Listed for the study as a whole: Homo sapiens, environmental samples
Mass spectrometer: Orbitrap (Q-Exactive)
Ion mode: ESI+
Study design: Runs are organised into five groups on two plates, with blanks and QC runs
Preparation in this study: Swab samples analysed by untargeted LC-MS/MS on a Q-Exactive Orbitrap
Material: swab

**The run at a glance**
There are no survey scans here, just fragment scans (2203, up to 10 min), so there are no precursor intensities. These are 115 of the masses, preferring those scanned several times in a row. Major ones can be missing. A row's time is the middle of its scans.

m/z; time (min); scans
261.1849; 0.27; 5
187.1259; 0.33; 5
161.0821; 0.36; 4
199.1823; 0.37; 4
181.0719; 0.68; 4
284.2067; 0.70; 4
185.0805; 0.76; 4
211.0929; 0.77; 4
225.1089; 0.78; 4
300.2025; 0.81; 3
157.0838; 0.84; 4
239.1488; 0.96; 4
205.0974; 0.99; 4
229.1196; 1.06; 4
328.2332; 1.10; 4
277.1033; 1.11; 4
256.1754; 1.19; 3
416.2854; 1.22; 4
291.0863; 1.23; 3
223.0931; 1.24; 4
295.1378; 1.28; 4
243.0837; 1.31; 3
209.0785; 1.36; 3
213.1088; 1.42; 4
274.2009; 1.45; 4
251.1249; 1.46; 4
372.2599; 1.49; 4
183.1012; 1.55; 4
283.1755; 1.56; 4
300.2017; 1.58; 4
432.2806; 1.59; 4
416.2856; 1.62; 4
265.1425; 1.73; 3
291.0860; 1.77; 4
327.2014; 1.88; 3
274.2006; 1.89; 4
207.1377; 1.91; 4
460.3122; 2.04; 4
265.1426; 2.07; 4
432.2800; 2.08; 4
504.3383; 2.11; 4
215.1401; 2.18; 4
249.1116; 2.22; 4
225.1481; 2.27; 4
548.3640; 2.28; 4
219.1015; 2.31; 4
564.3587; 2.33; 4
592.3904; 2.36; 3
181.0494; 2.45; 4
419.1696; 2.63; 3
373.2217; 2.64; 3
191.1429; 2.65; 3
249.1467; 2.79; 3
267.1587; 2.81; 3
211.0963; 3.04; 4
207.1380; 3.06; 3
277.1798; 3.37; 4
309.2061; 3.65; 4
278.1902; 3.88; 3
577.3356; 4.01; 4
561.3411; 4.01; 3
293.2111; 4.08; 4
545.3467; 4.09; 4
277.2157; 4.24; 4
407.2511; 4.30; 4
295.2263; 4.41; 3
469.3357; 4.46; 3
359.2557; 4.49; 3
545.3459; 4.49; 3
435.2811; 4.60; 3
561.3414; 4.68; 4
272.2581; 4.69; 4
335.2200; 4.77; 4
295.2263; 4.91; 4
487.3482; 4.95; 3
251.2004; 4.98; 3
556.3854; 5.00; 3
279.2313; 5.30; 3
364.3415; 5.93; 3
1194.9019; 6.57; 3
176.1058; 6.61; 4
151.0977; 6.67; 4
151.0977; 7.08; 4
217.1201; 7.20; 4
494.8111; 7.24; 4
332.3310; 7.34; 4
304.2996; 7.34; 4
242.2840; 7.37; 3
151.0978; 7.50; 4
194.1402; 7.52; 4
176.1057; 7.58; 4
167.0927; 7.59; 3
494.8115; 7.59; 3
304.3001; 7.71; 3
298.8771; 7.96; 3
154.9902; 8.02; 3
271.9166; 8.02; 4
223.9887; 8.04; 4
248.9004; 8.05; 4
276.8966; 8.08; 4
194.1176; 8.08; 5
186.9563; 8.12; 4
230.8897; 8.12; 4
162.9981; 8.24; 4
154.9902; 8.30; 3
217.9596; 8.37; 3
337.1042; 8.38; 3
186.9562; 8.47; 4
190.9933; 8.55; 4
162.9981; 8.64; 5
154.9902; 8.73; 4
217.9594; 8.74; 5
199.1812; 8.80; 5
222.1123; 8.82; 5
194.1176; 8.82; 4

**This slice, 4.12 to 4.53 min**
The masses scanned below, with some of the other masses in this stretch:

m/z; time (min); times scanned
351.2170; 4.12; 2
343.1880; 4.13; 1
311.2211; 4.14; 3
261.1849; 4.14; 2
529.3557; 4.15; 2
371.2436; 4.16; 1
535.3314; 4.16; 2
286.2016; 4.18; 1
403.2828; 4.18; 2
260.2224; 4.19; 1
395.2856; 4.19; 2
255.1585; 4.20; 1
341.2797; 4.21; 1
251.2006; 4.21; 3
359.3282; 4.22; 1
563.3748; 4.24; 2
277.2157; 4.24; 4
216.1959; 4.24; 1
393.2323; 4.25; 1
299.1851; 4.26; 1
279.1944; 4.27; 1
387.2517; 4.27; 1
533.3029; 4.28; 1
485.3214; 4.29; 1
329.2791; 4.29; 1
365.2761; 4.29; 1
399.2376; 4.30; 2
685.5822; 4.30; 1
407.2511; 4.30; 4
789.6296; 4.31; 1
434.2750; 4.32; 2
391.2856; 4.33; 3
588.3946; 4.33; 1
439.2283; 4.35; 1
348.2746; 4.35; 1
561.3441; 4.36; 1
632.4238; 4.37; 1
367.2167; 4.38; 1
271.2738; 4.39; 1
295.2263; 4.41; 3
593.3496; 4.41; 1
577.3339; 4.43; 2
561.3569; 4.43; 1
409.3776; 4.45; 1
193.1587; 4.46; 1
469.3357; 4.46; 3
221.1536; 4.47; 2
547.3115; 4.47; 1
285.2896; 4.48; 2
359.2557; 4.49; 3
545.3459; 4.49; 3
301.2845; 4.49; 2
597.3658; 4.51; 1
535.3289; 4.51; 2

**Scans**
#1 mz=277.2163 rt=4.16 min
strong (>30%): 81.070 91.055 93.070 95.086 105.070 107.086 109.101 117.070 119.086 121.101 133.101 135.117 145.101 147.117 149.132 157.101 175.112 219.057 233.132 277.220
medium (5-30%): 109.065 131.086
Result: Small ions: 149.132 C11H17+, 147.117 C11H15+, 145.101 C11H13+, 135.117 C10H15+, 133.101 C10H13+, 131.086 C10H11+, 121.101 C9H13+, 119.086 C9H11+, 117.070 C9H9+, 109.101 C8H13+, 109.065 C7H9O+, 107.086 C8H11+, 105.070 C8H9+, 95.086 C7H11+, 93.070 C7H9+, 91.055 C7H7+, 81.070 C6H9+. Possible markers: 91.055 (benzyl or tropylium).

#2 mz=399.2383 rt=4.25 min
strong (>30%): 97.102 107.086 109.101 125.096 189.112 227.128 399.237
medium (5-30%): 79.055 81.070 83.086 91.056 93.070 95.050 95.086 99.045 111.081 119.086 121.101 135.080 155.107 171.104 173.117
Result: C21H35O7+; most likely C21H34O7 as [M+H]+. No structure assigned.
Assigned peaks:
- m/z 79.055 C6H7+
- m/z 81.070 C6H9+
- m/z 83.086 C6H11+
- m/z 93.070 C7H9+
- m/z 95.050 C6H7O+
- m/z 95.086 C7H11+
- m/z 97.102 C7H13+
- m/z 99.045 C5H7O2+
- m/z 107.086 C8H11+
- m/z 109.101 C8H13+
- m/z 111.081 C7H11O+
- m/z 119.086 C9H11+
- m/z 121.101 C9H13+
- m/z 125.096 C8H13O+
- m/z 135.080 C9H11O+
- m/z 155.107 C9H15O2+
- m/z 173.117 C9H17O3+
- m/z 189.112 C9H17O4+
- m/z 227.128 C12H19O4+
- m/z 399.237 C21H35O7+ precursor

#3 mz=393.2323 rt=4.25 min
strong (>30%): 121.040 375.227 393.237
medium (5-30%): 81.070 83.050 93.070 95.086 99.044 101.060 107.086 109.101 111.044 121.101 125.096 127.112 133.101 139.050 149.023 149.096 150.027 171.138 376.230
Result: Small ions: 139.050 C6H7N2O2+, 133.101 C10H13+, 121.101 C9H13+, 111.044 C6H7O2+, 109.101 C8H13+, 107.086 C8H11+, 101.060 C5H9O2+, 99.044 C5H7O2+, 95.086 C7H11+, 93.070 C7H9+, 83.050 C5H7O+, 81.070 C6H9+.

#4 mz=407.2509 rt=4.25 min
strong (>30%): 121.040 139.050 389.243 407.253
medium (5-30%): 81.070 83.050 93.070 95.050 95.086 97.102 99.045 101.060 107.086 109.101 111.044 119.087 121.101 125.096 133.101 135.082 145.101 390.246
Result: Precursor loses H2O to 389.243. Small ions: 145.101 C11H13+, 139.050 C6H7N2O2+, 133.101 C10H13+, 121.101 C9H13+, 111.044 C6H7O2+, 109.101 C8H13+, 107.086 C8H11+, 101.060 C5H9O2+, 97.102 C7H13+, 95.086 C7H11+, 95.050 C6H7O+, 93.070 C7H9+, 83.050 C5H7O+, 81.070 C6H9+.

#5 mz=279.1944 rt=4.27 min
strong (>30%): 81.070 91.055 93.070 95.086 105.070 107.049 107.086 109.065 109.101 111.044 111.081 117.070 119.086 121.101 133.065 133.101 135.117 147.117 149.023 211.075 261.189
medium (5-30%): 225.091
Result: Small ions: 147.117 C11H15+, 135.117 C10H15+, 133.101 C10H13+, 121.101 C9H13+, 119.086 C9H11+, 117.070 C9H9+, 111.081 C7H11O+, 109.101 C8H13+, 109.065 C7H9O+, 107.086 C8H11+, 107.049 C7H7O+, 105.070 C8H9+, 95.086 C7H11+, 93.070 C7H9+, 91.055 C7H7+, 81.070 C6H9+. Possible markers: 91.055 (benzyl or tropylium).

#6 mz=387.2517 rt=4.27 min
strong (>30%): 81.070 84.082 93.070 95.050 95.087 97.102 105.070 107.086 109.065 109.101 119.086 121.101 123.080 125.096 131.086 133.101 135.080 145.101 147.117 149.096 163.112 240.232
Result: Small ions: 147.117 C11H15+, 145.101 C11H13+, 133.101 C10H13+, 131.086 C10H11+, 121.101 C9H13+, 119.086 C9H11+, 109.101 C8H13+, 109.065 C7H9O+, 107.086 C8H11+, 105.070 C8H9+, 97.102 C7H13+, 95.050 C6H7O+, 93.070 C7H9+, 81.070 C6H9+.

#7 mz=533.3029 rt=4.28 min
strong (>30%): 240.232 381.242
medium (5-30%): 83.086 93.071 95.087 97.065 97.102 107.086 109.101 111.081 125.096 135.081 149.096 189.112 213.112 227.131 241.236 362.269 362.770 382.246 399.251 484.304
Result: Small ions: 111.081 C7H11O+, 109.101 C8H13+, 107.086 C8H11+, 97.102 C7H13+, 97.065 C6H9O+, 83.086 C6H11+. Candidate ion formulas, none certain: C29H45N2O5S+, score 0.12.

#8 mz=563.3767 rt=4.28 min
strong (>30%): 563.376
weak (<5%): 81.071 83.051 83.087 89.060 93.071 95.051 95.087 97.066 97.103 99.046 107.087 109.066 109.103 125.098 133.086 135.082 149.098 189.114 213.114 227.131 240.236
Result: Composition C27H56NaO10+; not identified further. This ion alone may not settle the call.

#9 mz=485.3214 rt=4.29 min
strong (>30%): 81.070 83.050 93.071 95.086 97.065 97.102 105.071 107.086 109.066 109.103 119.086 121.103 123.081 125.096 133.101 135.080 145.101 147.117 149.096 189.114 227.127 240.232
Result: Small ions: 147.117 C11H15+, 145.101 C11H13+, 133.101 C10H13+, 119.086 C9H11+, 107.086 C8H11+, 97.102 C7H13+, 97.065 C6H9O+, 95.086 C7H11+, 83.050 C5H7O+, 81.070 C6H9+. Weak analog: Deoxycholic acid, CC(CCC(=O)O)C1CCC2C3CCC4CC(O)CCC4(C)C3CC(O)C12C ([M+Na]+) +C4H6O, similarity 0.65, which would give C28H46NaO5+.

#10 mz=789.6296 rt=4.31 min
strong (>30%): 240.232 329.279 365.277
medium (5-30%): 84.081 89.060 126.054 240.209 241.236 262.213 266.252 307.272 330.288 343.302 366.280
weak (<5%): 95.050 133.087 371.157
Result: Small ions: 89.060 C4H9O2+, 84.081 C5H10N+. Possible markers: 84.081 (lysine or pipecolate immonium).

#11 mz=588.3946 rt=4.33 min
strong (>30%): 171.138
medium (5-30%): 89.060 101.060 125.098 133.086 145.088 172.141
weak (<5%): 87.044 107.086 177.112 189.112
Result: [M+NH4]+ of C27H54O12; a weak lead is CCCCCCCC(=O)OCCOCCOCCOCCOCC(O)COCCOCCOCCOCCO or something close to it. Class: Glycerolipids.
Assigned peaks:
- m/z 89.060 C4H9O2+
- m/z 101.060 C5H9O2+
- m/z 107.086 C8H11+
- m/z 133.086 C6H13O3+
- m/z 171.138 C10H19O2+
Candidates for C27H54O12 [M+NH4]+, with the chance of each:
- CCCCCCCC(=O)OCCOCCOCCOCCOCC(O)COCCOCCOCCOCCO 0.30
- CCCCCCCC(=O)OCCOCC(O)COCCOCCOCCOCCOCCOCCOCCO (in silico) 0.03
- none of these 0.67

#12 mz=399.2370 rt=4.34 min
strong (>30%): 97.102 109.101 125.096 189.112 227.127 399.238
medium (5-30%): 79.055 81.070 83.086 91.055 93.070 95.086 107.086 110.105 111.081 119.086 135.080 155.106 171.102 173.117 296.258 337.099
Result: C21H35O7+; most likely C21H34O7 as [M+H]+. No structure assigned.
Assigned peaks:
- m/z 79.055 C6H7+
- m/z 81.070 C6H9+
- m/z 83.086 C6H11+
- m/z 91.055 C7H7+
- m/z 93.070 C7H9+
- m/z 95.086 C7H11+
- m/z 97.102 C7H13+
- m/z 107.086 C8H11+
- m/z 109.101 C8H13+
- m/z 111.081 C7H11O+
- m/z 119.086 C9H11+
- m/z 125.096 C8H13O+
- m/z 135.080 C9H11O+
- m/z 155.106 C9H15O2+
- m/z 171.102 C9H15O3+
- m/z 173.117 C9H17O3+
- m/z 189.112 C9H17O4+
- m/z 227.127 C12H19O4+
- m/z 399.238 C21H35O7+ precursor

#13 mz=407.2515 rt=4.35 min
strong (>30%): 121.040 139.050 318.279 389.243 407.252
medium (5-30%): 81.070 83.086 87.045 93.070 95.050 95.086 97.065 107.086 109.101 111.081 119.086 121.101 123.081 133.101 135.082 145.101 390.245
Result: Precursor loses H2O to 389.243. Small ions: 145.101 C11H13+, 139.050 C6H7N2O2+, 133.101 C10H13+, 121.101 C9H13+, 119.086 C9H11+, 109.101 C8H13+, 107.086 C8H11+, 97.065 C6H9O+, 95.086 C7H11+, 95.050 C6H7O+, 93.070 C7H9+, 83.086 C6H11+, 81.070 C6H9+. Candidate ion formulas, none certain: C22H35N2O5+, score 0.46.

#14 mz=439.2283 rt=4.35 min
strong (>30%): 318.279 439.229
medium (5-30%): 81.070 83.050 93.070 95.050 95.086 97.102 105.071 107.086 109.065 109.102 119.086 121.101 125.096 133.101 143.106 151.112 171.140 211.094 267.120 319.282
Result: C21H36NaO8+; most likely C21H36O8 as [M+Na]+. No structure assigned. This scan alone may not settle the call.
Assigned peaks:
- m/z 81.070 C6H9+
- m/z 93.070 C7H9+
- m/z 95.050 C6H7O+
- m/z 95.086 C7H11+
- m/z 97.102 C7H13+
- m/z 107.086 C8H11+
- m/z 109.065 C7H9O+
- m/z 109.102 C8H13+
- m/z 119.086 C9H11+
- m/z 121.101 C9H13+
- m/z 125.096 C8H13O+
- m/z 133.101 C10H13+
- m/z 143.106 C8H15O2+
- m/z 151.112 C10H15O+
- m/z 211.094 C9H16NaO4+
- m/z 267.120 C12H20NaO5+
- m/z 439.229 C21H36NaO8+ precursor

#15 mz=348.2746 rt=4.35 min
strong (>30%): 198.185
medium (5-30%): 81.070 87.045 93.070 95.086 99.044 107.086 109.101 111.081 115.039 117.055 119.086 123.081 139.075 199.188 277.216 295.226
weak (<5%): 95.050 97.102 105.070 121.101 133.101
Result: Best ion formula, uncertain: C18H38NO5+.
Assigned peaks:
- m/z 81.070 C6H9+
- m/z 87.045 C4H7O2+
- m/z 93.070 C7H9+
- m/z 95.086 C7H11+
- m/z 97.102 C7H13+
- m/z 99.044 C5H7O2+
- m/z 105.070 C8H9+
- m/z 107.086 C8H11+
- m/z 109.101 C8H13+
- m/z 111.081 C7H11O+
- m/z 115.039 C5H7O3+
- m/z 117.055 C5H9O3+
- m/z 119.086 C9H11+
- m/z 133.101 C10H13+
- m/z 139.075 C8H11O2+
- m/z 198.185 C12H24NO+
- m/z 277.216 C18H29O2+
- m/z 295.226 C18H31O3+ loss of 2 H2O + NH3

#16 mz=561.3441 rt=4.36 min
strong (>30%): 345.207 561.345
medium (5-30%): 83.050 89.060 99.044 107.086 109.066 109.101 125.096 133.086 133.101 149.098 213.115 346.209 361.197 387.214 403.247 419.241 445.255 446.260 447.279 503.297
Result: Small ions: 133.101 C10H13+, 109.101 C8H13+, 107.086 C8H11+, 99.044 C5H7O2+, 89.060 C4H9O2+, 83.050 C5H7O+. Possible markers: 89.060 (polyethylene glycol unit).

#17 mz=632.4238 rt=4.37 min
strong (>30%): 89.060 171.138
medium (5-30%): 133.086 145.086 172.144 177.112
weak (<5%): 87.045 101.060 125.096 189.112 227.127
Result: Best ion formula, uncertain: C29H62NO13+. This scan alone may not settle the call.
Assigned peaks:
- m/z 87.045 C4H7O2+
- m/z 89.060 C4H9O2+
- m/z 125.096 C8H13O+
- m/z 133.086 C6H13O3+
- m/z 145.086 C7H13O3+
- m/z 171.138 C10H19O2+
- m/z 177.112 C8H17O4+
- m/z 189.112 C9H17O4+
- m/z 227.127 C12H19O4+

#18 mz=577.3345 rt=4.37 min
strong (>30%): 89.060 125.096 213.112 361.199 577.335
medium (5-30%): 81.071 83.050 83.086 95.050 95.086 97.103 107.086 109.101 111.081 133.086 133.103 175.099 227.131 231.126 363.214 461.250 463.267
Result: Small ions: 133.086 C6H13O3+, 111.081 C7H11O+, 109.101 C8H13+, 107.086 C8H11+, 95.086 C7H11+, 95.050 C6H7O+, 89.060 C4H9O2+, 83.086 C6H11+, 83.050 C5H7O+. Possible markers: 133.086 (polyethylene glycol unit), 89.060 (polyethylene glycol unit).

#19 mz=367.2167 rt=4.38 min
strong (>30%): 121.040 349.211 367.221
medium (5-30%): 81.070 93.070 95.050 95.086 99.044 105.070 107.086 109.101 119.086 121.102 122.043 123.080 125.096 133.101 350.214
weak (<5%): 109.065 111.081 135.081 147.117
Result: Small ions: 133.101 C10H13+, 121.102 C9H13+, 119.086 C9H11+, 109.101 C8H13+, 107.086 C8H11+, 105.070 C8H9+, 99.044 C5H7O2+, 95.086 C7H11+, 95.050 C6H7O+, 93.070 C7H9+, 81.070 C6H9+.

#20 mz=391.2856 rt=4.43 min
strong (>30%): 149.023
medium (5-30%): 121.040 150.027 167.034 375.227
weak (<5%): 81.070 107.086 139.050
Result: Best ion formula, uncertain: C24H39O4+. Class: Benzene and substituted derivatives.
Assigned peaks:
- m/z 81.070 C6H9+
- m/z 149.023 C8H5O3+
- m/z 167.034 C8H7O4+

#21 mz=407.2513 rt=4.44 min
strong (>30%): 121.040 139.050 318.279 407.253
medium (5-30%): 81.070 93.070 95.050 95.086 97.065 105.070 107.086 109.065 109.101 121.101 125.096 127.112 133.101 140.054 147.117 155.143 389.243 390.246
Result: Precursor loses H2O to 389.243. Small ions: 147.117 C11H15+, 139.050 C6H7N2O2+, 133.101 C10H13+, 125.096 C8H13O+, 121.101 C9H13+, 109.101 C8H13+, 109.065 C7H9O+, 107.086 C8H11+, 105.070 C8H9+, 97.065 C6H9O+, 95.086 C7H11+, 95.050 C6H7O+, 93.070 C7H9+, 81.070 C6H9+.

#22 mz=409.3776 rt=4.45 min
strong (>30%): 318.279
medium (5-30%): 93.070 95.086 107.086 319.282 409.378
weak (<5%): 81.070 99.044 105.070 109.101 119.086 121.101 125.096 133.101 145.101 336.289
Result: Small ions: 107.086 C8H11+, 95.086 C7H11+, 93.070 C7H9+. Candidate ion formulas, none certain: C25H49N2O2+, score 0.11.

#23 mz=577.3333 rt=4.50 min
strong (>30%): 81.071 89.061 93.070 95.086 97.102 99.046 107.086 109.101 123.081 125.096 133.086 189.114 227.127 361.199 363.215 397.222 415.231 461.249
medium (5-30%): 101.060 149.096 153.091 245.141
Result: Small ions: 149.096 C10H13O+, 109.101 C8H13+, 107.086 C8H11+, 101.060 C5H9O2+, 97.102 C7H13+, 95.086 C7H11+, 93.070 C7H9+. Candidate ion formulas, none certain: C30H50NaO9+, score 0.11.

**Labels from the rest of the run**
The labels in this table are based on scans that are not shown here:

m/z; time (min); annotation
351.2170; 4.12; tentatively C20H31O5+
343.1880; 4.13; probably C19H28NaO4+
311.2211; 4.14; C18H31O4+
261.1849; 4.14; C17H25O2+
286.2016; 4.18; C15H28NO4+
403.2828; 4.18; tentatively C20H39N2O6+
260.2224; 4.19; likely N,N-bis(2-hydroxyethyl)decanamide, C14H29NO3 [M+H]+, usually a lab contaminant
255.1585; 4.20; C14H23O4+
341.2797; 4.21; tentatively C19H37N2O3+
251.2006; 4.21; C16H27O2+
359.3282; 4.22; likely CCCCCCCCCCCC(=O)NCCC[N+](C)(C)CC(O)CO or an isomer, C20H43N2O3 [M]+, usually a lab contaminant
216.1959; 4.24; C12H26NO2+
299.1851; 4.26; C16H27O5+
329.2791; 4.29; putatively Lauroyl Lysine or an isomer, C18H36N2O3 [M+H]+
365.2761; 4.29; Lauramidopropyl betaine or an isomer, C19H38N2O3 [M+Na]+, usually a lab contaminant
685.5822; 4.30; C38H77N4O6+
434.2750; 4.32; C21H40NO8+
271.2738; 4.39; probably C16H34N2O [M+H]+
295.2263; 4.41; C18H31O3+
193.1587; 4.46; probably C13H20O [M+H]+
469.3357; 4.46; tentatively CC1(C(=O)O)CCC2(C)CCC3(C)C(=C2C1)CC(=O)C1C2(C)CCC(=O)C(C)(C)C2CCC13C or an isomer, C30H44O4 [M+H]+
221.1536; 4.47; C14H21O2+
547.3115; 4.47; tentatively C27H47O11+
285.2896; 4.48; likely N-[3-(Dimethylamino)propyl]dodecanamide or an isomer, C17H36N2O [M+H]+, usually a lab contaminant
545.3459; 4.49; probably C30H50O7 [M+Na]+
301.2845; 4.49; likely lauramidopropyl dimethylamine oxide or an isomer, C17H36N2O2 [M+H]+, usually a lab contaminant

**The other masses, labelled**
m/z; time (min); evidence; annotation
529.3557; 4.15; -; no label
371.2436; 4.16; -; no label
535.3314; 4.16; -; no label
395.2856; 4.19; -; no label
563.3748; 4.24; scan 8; probably C27H56NaO10+
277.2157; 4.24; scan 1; no label
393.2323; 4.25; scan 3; no label
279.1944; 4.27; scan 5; no label
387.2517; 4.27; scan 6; no label
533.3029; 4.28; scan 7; no label
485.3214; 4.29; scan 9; no label
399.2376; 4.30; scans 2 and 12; probably C21H34O7 [M+H]+
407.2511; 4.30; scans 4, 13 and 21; no label
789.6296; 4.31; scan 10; no label
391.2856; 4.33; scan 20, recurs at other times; tentatively C24H39O4+ (perhaps background, or a peak's tail)
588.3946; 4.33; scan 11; tentatively CCCCCCCC(=O)OCCOCCOCCOCCOCC(O)COCCOCCOCCOCCO or an isomer, C27H54O12 [M+NH4]+, usually a lab contaminant
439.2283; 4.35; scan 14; probably C21H36O8 [M+Na]+
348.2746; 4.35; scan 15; tentatively C18H38NO5+
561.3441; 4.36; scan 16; no label
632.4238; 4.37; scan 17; tentatively C29H62NO13+
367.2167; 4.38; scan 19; no label
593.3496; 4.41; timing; probably [M+Na]+ of the molecule that gives 588.3946 (tentatively CCCCCCCC(=O)OCCOCCOCCOCCOCC(O)COCCOCCOCCOCCO or an isomer), usually a lab contaminant
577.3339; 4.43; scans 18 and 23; no label
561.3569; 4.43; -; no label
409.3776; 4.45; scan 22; no label
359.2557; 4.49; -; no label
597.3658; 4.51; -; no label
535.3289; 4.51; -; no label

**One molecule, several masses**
- At 4.33 min, 2 masses probably come from one molecule, tentatively CCCCCCCC(=O)OCCOCCOCCOCCOCC(O)COCCOCCOCCOCCO or an isomer (C27H54O12), usually a lab contaminant: 588.3946 [M+NH4]+ and 593.3496 [M+Na]+.